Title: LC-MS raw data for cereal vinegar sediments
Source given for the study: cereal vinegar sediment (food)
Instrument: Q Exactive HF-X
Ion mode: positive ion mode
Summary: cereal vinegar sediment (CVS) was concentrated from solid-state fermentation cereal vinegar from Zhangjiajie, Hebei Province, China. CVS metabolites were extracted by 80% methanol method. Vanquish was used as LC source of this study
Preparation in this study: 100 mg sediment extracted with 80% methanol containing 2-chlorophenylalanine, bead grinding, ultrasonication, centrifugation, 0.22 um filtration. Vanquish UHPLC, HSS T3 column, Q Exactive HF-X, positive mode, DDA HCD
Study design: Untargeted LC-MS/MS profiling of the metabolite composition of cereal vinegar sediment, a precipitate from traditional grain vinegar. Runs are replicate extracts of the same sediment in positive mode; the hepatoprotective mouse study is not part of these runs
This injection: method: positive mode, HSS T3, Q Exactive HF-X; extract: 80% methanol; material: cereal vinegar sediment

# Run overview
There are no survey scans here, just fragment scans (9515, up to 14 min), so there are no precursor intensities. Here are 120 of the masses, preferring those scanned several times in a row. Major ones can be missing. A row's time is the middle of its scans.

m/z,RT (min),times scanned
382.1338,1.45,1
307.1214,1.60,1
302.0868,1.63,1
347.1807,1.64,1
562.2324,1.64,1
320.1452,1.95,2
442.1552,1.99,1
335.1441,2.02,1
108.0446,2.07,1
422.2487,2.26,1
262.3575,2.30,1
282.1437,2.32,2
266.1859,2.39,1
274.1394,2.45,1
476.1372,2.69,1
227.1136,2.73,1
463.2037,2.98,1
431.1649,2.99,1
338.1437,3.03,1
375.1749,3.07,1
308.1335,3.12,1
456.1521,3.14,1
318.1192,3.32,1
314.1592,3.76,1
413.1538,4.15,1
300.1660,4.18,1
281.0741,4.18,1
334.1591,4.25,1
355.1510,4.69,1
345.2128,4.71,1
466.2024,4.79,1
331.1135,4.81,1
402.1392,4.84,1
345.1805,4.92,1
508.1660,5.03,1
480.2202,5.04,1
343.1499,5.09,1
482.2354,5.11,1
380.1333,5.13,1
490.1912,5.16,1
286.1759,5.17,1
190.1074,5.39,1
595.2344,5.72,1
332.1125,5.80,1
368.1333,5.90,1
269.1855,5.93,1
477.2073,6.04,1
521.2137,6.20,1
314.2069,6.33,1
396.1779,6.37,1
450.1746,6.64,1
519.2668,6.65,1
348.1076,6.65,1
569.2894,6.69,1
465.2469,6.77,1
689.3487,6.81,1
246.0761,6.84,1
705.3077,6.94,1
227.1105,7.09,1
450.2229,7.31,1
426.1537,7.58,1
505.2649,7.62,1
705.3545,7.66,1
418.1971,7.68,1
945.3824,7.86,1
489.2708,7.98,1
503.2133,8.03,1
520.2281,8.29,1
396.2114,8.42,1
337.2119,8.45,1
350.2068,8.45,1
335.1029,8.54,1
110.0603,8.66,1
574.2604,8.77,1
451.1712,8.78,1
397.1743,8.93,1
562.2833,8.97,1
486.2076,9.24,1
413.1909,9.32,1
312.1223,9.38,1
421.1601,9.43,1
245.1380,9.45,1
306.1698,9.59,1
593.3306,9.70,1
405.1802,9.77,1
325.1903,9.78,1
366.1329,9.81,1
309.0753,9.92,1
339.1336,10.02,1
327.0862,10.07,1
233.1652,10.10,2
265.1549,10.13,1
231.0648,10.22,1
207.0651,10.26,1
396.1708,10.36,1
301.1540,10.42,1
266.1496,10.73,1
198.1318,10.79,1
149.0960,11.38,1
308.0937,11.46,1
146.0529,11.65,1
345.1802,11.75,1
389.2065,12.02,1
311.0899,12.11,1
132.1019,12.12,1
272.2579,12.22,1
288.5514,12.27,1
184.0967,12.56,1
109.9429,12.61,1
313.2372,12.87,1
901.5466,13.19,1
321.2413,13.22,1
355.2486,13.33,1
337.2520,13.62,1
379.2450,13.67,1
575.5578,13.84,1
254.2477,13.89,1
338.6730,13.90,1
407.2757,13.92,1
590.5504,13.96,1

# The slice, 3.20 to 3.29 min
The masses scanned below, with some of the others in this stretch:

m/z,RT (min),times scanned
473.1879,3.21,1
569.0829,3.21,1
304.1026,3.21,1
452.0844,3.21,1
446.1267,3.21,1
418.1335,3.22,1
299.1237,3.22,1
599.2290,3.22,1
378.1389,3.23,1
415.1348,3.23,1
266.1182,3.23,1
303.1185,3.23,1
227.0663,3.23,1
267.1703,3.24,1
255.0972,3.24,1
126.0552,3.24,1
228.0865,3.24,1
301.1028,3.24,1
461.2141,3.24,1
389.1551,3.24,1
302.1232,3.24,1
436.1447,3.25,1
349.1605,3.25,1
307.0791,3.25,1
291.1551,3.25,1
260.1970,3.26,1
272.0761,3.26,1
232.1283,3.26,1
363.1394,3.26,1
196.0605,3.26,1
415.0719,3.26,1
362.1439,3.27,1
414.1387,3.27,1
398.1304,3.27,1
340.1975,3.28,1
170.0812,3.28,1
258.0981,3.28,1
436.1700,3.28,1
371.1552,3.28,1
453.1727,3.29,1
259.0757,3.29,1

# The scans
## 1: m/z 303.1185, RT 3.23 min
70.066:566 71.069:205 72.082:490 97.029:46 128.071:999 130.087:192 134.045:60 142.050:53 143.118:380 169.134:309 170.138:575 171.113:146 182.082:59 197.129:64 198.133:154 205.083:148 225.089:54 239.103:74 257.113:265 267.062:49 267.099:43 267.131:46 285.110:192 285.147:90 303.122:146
C12H19N2O7+; most likely C12H18N2O7 as [M+H]+. No structure assigned. Estimated probability 0.98.
Assigned peaks: m/z 70.066 C4H8N+; m/z 72.082 C4H10N+; m/z 97.029 C5H5O2+; m/z 128.071 C6H10NO2+; m/z 130.087 C6H12NO2+; m/z 134.045 C4H8NO4+; m/z 142.050 C6H8NO3+; m/z 143.118 C7H15N2O+; m/z 169.134 C9H17N2O+; m/z 171.113 C8H15N2O2+; m/z 182.082 C9H12NO3+; m/z 197.129 C10H17N2O2+; m/z 205.083 C7H13N2O5+ (loss of C5H6O2); m/z 239.103 C11H15N2O4+ (loss of CH2O2 + H2O); m/z 267.099 C12H15N2O5+ (loss of 2 H2O); m/z 285.110 C12H17N2O6+ (loss of H2O); m/z 303.122 C12H19N2O7+ precursor

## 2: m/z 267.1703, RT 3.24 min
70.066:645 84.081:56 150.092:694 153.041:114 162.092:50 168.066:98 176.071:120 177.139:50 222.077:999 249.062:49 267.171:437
Fragments with one fitting formula: 168.066 C8H10NO3+, 150.092 C9H12NO+, 84.081 C5H10N+, 70.066 C4H8N+.

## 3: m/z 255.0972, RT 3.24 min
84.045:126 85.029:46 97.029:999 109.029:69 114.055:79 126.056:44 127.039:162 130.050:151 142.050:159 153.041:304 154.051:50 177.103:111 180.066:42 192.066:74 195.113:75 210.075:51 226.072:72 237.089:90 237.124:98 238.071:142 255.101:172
Composition C11H15N2O5+; not identified further. Estimated probability 0.99.
Assigned peaks: m/z 84.045 C4H6NO+; m/z 85.029 C4H5O2+; m/z 97.029 C5H5O2+; m/z 109.029 C6H5O2+; m/z 114.055 C5H8NO2+; m/z 126.056 C6H8NO2+; m/z 127.039 C6H7O3+; m/z 130.050 C5H8NO3+; m/z 142.050 C6H8NO3+; m/z 154.051 C7H8NO3+; m/z 177.103 C10H13N2O+ (loss of CH2O4); m/z 180.066 C9H10NO3+ (loss of C2H5NO2); m/z 192.066 C10H10NO3+ (loss of CH5NO2); m/z 226.072 C10H12NO5+ (loss of CH3N); m/z 237.089 C11H13N2O4+ (loss of H2O); m/z 238.071 C11H12NO5+ (loss of NH3); m/z 255.101 C11H15N2O5+ precursor

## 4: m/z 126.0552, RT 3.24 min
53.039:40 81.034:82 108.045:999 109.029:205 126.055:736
Composition C6H8NO2+; not identified further. Estimated probability 0.99.
Assigned peaks: m/z 53.039 C4H5+ (loss of C2H3NO2); m/z 81.034 C5H5O+ (loss of CH3NO); m/z 108.045 C6H6NO+ (loss of H2O); m/z 109.029 C6H5O2+ (loss of NH3); m/z 126.055 C6H8NO2+ precursor

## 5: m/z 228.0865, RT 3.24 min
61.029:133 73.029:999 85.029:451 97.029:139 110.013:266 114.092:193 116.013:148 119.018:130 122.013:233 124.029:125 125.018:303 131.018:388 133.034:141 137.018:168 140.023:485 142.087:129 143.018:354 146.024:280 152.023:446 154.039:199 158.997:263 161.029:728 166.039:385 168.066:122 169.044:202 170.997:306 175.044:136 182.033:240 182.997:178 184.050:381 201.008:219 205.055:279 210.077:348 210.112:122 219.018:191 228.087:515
C10H14NO5+; most likely C10H13NO5 as [M+H]+. No structure assigned. Some main peaks are unassigned, so the spectrum may be mixed.

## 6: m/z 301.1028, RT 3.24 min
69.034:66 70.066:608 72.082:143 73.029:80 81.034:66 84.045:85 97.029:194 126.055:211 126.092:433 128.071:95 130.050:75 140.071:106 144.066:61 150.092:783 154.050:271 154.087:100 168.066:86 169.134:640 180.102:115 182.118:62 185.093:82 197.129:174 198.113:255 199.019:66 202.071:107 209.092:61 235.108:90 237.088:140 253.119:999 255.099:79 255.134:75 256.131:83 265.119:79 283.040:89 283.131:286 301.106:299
Best ion formula, uncertain: C12H17N2O7+. Estimated probability 0.84.
Assigned peaks: m/z 69.034 C4H5O+; m/z 70.066 C4H8N+; m/z 72.082 C4H10N+; m/z 73.029 C3H5O2+; m/z 81.034 C5H5O+; m/z 84.045 C4H6NO+; m/z 97.029 C5H5O2+; m/z 126.055 C6H8NO2+; m/z 126.092 C7H12NO+; m/z 128.071 C6H10NO2+; m/z 130.050 C5H8NO3+; m/z 140.071 C7H10NO2+; m/z 144.066 C6H10NO3+; m/z 150.092 C9H12NO+; m/z 154.050 C7H8NO3+; m/z 154.087 C8H12NO2+; m/z 168.066 C8H10NO3+; m/z 169.134 C9H17N2O+; m/z 180.102 C10H14NO2+; m/z 182.118 C10H16NO2+; m/z 185.093 C8H13N2O3+; m/z 198.113 C10H16NO3+; m/z 202.071 C8H12NO5+ (loss of C4H5NO2); m/z 209.092 C10H13N2O3+ (loss of C2H4O4); m/z 237.088 C11H13N2O4+ (loss of CH2O2 + H2O); m/z 255.099 C11H15N2O5+ (loss of CH2O2); m/z 301.106 C12H17N2O7+ precursor

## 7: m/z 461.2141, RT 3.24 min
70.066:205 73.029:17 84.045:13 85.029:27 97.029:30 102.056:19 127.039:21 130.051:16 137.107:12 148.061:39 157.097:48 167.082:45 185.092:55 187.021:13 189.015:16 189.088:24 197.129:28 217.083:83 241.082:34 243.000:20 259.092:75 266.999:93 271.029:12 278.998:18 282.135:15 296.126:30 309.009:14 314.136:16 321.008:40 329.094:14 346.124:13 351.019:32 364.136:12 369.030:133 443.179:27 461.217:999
Fragments with one fitting formula: 167.082 C8H11N2O2+, 137.107 C8H13N2+, 130.051 C5H8NO3+, 127.039 C6H7O3+, 102.056 C4H8NO2+, 97.029 C5H5O2+, 85.029 C4H5O2+, 84.045 C4H6NO+, 73.029 C3H5O2+, 70.066 C4H8N+.

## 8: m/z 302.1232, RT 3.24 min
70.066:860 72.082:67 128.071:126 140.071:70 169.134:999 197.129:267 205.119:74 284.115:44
Composition C13H20NO7+; not identified further. This scan alone may not settle the call. Some main peaks are unassigned, so the spectrum may be mixed.

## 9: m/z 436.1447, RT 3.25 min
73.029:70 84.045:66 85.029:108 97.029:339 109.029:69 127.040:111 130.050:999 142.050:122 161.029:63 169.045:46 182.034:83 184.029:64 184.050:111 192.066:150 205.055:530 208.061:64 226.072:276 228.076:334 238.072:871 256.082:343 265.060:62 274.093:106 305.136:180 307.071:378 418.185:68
Composition C17H26NO12+; not identified further. Estimated probability 0.94.
Assigned peaks: m/z 73.029 C3H5O2+; m/z 84.045 C4H6NO+; m/z 85.029 C4H5O2+; m/z 97.029 C5H5O2+; m/z 109.029 C6H5O2+; m/z 127.040 C6H7O3+; m/z 130.050 C5H8NO3+; m/z 142.050 C6H8NO3+; m/z 192.066 C10H10NO3+; m/z 208.061 C10H10NO4+; m/z 226.072 C10H12NO5+; m/z 238.072 C11H12NO5+; m/z 256.082 C11H14NO6+; m/z 274.093 C11H16NO7+; m/z 307.071 C14H13NO7+•

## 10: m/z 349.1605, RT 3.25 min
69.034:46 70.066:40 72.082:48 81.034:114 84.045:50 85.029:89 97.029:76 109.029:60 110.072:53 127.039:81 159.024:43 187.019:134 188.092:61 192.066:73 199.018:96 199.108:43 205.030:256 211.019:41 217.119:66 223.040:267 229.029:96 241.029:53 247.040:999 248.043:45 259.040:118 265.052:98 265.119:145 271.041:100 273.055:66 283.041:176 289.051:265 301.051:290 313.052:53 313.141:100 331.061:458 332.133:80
Best ion formula, uncertain: C14H25N2O8+. This scan alone may not settle the call.

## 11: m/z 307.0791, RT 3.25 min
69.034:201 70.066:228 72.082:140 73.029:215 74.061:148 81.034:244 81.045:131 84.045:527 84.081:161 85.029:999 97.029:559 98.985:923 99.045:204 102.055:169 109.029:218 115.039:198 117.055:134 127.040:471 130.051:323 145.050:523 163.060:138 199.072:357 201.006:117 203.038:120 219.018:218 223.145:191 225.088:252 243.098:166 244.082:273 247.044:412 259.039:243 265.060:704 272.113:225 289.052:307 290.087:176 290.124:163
Fragments with one fitting formula: 145.050 C6H9O4+, 130.051 C5H8NO3+, 127.040 C6H7O3+, 117.055 C5H9O3+, 115.039 C5H7O3+, 109.029 C6H5O2+, 102.055 C4H8NO2+, 99.045 C5H7O2+, 97.029 C5H5O2+, 85.029 C4H5O2+, 84.081 C5H10N+, 84.045 C4H6NO+, 81.045 C4H5N2+, 81.034 C5H5O+, 74.061 C3H8NO+, 73.029 C3H5O2+, 72.082 C4H10N+, 69.034 C4H5O+.

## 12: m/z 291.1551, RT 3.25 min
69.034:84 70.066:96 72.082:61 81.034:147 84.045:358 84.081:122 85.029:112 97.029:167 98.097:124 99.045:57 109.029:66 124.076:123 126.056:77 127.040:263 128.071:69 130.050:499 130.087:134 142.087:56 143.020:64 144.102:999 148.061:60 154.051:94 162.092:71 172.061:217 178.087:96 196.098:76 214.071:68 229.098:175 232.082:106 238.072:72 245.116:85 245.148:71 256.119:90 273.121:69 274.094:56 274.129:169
Composition C12H23N2O6+; not identified further. Estimated probability 0.97. Likely class: Carboxylic acids and derivatives.
Assigned peaks: m/z 69.034 C4H5O+; m/z 70.066 C4H8N+; m/z 72.082 C4H10N+; m/z 81.034 C5H5O+; m/z 84.045 C4H6NO+; m/z 84.081 C5H10N+; m/z 85.029 C4H5O2+; m/z 97.029 C5H5O2+; m/z 98.097 C6H12N+; m/z 99.045 C5H7O2+; m/z 109.029 C6H5O2+; m/z 124.076 C7H10NO+; m/z 126.056 C6H8NO2+; m/z 127.040 C6H7O3+; m/z 128.071 C6H10NO2+; m/z 130.050 C5H8NO3+; m/z 130.087 C6H12NO2+; m/z 142.087 C7H12NO2+; m/z 144.102 C7H14NO2+; m/z 148.061 C5H10NO4+; m/z 154.051 C7H8NO3+; m/z 162.092 C10H12NO+; m/z 172.061 C7H10NO4+; m/z 178.087 C10H12NO2+; m/z 196.098 C10H14NO3+; m/z 232.082 C9H14NO6+ (loss of C3H9N); m/z 256.119 C12H18NO5+ (loss of H2O + NH3); m/z 274.129 C12H20NO6+ (loss of NH3)

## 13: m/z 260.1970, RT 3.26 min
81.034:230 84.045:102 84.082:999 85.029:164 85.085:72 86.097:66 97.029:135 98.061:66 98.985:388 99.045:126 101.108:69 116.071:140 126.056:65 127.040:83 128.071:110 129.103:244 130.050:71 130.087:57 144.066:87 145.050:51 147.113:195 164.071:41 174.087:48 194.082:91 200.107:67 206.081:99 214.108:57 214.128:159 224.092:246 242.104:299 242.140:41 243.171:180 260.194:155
C12H26N3O3+; most likely C12H25N3O3 as [M+H]+. No structure assigned. Estimated probability 0.98. Likely class: Carboxylic acids and derivatives.
Assigned peaks: m/z 81.034 C5H5O+; m/z 84.045 C4H6NO+; m/z 84.082 C5H10N+; m/z 85.029 C4H5O2+; m/z 86.097 C5H12N+; m/z 97.029 C5H5O2+; m/z 98.061 C5H8NO+; m/z 99.045 C5H7O2+; m/z 101.108 C5H13N2+; m/z 116.071 C5H10NO2+; m/z 126.056 C6H8NO2+; m/z 127.040 C6H7O3+; m/z 128.071 C6H10NO2+; m/z 129.103 C6H13N2O+; m/z 130.050 C5H8NO3+; m/z 130.087 C6H12NO2+; m/z 144.066 C6H10NO3+; m/z 147.113 C6H15N2O2+; m/z 174.087 C6H12N3O3+ (loss of C6H14); m/z 243.171 C12H23N2O3+ (loss of NH3)

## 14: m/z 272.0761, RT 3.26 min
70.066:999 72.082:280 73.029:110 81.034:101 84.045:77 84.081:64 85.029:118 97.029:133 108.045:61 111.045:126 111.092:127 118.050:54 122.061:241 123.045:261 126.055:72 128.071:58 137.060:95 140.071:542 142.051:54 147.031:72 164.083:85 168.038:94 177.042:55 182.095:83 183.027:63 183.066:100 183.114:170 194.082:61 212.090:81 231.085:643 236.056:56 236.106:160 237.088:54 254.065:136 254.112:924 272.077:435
Fragments with one fitting formula: 142.051 C6H8NO3+, 140.071 C7H10NO2+, 128.071 C6H10NO2+, 126.055 C6H8NO2+, 123.045 C7H7O2+, 122.061 C7H8NO+, 118.050 C4H8NO3+, 111.045 C6H7O2+, 108.045 C6H6NO+, 97.029 C5H5O2+, 85.029 C4H5O2+, 84.081 C5H10N+, 84.045 C4H6NO+, 81.034 C5H5O+, 73.029 C3H5O2+, 72.082 C4H10N+, 70.066 C4H8N+.

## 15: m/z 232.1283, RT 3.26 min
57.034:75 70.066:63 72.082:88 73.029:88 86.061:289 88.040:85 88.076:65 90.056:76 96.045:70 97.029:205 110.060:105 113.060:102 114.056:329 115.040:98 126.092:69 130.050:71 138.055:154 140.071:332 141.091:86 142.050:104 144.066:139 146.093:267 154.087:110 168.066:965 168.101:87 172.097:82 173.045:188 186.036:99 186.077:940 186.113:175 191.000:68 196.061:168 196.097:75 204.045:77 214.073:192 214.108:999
Fragments with one fitting formula: 172.097 C8H14NO3+, 154.087 C8H12NO2+, 146.093 C5H12N3O2+, 144.066 C6H10NO3+, 142.050 C6H8NO3+, 140.071 C7H10NO2+, 130.050 C5H8NO3+, 126.092 C7H12NO+, 115.040 C5H7O3+, 114.056 C5H8NO2+, 113.060 C6H9O2+, 110.060 C6H8NO+, 97.029 C5H5O2+, 96.045 C5H6NO+, 90.056 C3H8NO2+, 88.076 C4H10NO+, 88.040 C3H6NO2+, 86.061 C4H8NO+, 73.029 C3H5O2+, 72.082 C4H10N+, 70.066 C4H8N+, 57.034 C3H5O+.

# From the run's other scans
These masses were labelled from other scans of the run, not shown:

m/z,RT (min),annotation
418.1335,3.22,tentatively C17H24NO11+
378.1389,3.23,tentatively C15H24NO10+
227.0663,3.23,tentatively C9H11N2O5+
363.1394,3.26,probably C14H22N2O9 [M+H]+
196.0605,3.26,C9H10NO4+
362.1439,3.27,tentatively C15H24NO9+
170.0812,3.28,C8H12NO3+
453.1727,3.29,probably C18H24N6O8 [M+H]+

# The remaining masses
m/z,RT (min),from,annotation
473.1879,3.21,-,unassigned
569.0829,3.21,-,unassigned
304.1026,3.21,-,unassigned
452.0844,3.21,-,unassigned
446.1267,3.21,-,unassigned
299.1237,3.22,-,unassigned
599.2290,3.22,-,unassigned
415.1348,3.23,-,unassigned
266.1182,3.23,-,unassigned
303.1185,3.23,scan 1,probably C12H18N2O7 [M+H]+
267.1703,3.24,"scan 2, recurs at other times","unassigned (perhaps background, or a peak's tail)"
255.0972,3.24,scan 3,C11H15N2O5+
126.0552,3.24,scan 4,C6H8NO2+
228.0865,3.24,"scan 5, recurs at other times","probably C10H13NO5 [M+H]+ (the spectrum may be mixed) (perhaps background, or a peak's tail)"
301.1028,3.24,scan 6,tentatively C12H17N2O7+
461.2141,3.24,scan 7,unassigned
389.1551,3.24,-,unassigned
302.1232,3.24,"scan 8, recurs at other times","probably C13H20NO7+ (the spectrum may be mixed) (perhaps background, or a peak's tail)"
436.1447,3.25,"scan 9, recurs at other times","C17H26NO12+ (perhaps background, or a peak's tail)"
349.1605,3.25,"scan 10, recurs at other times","tentatively C14H25N2O8+ (perhaps background, or a peak's tail)"
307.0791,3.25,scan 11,unassigned
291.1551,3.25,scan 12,C12H23N2O6+
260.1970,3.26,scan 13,probably C12H25N3O3 [M+H]+
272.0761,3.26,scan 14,unassigned
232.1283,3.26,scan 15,unassigned
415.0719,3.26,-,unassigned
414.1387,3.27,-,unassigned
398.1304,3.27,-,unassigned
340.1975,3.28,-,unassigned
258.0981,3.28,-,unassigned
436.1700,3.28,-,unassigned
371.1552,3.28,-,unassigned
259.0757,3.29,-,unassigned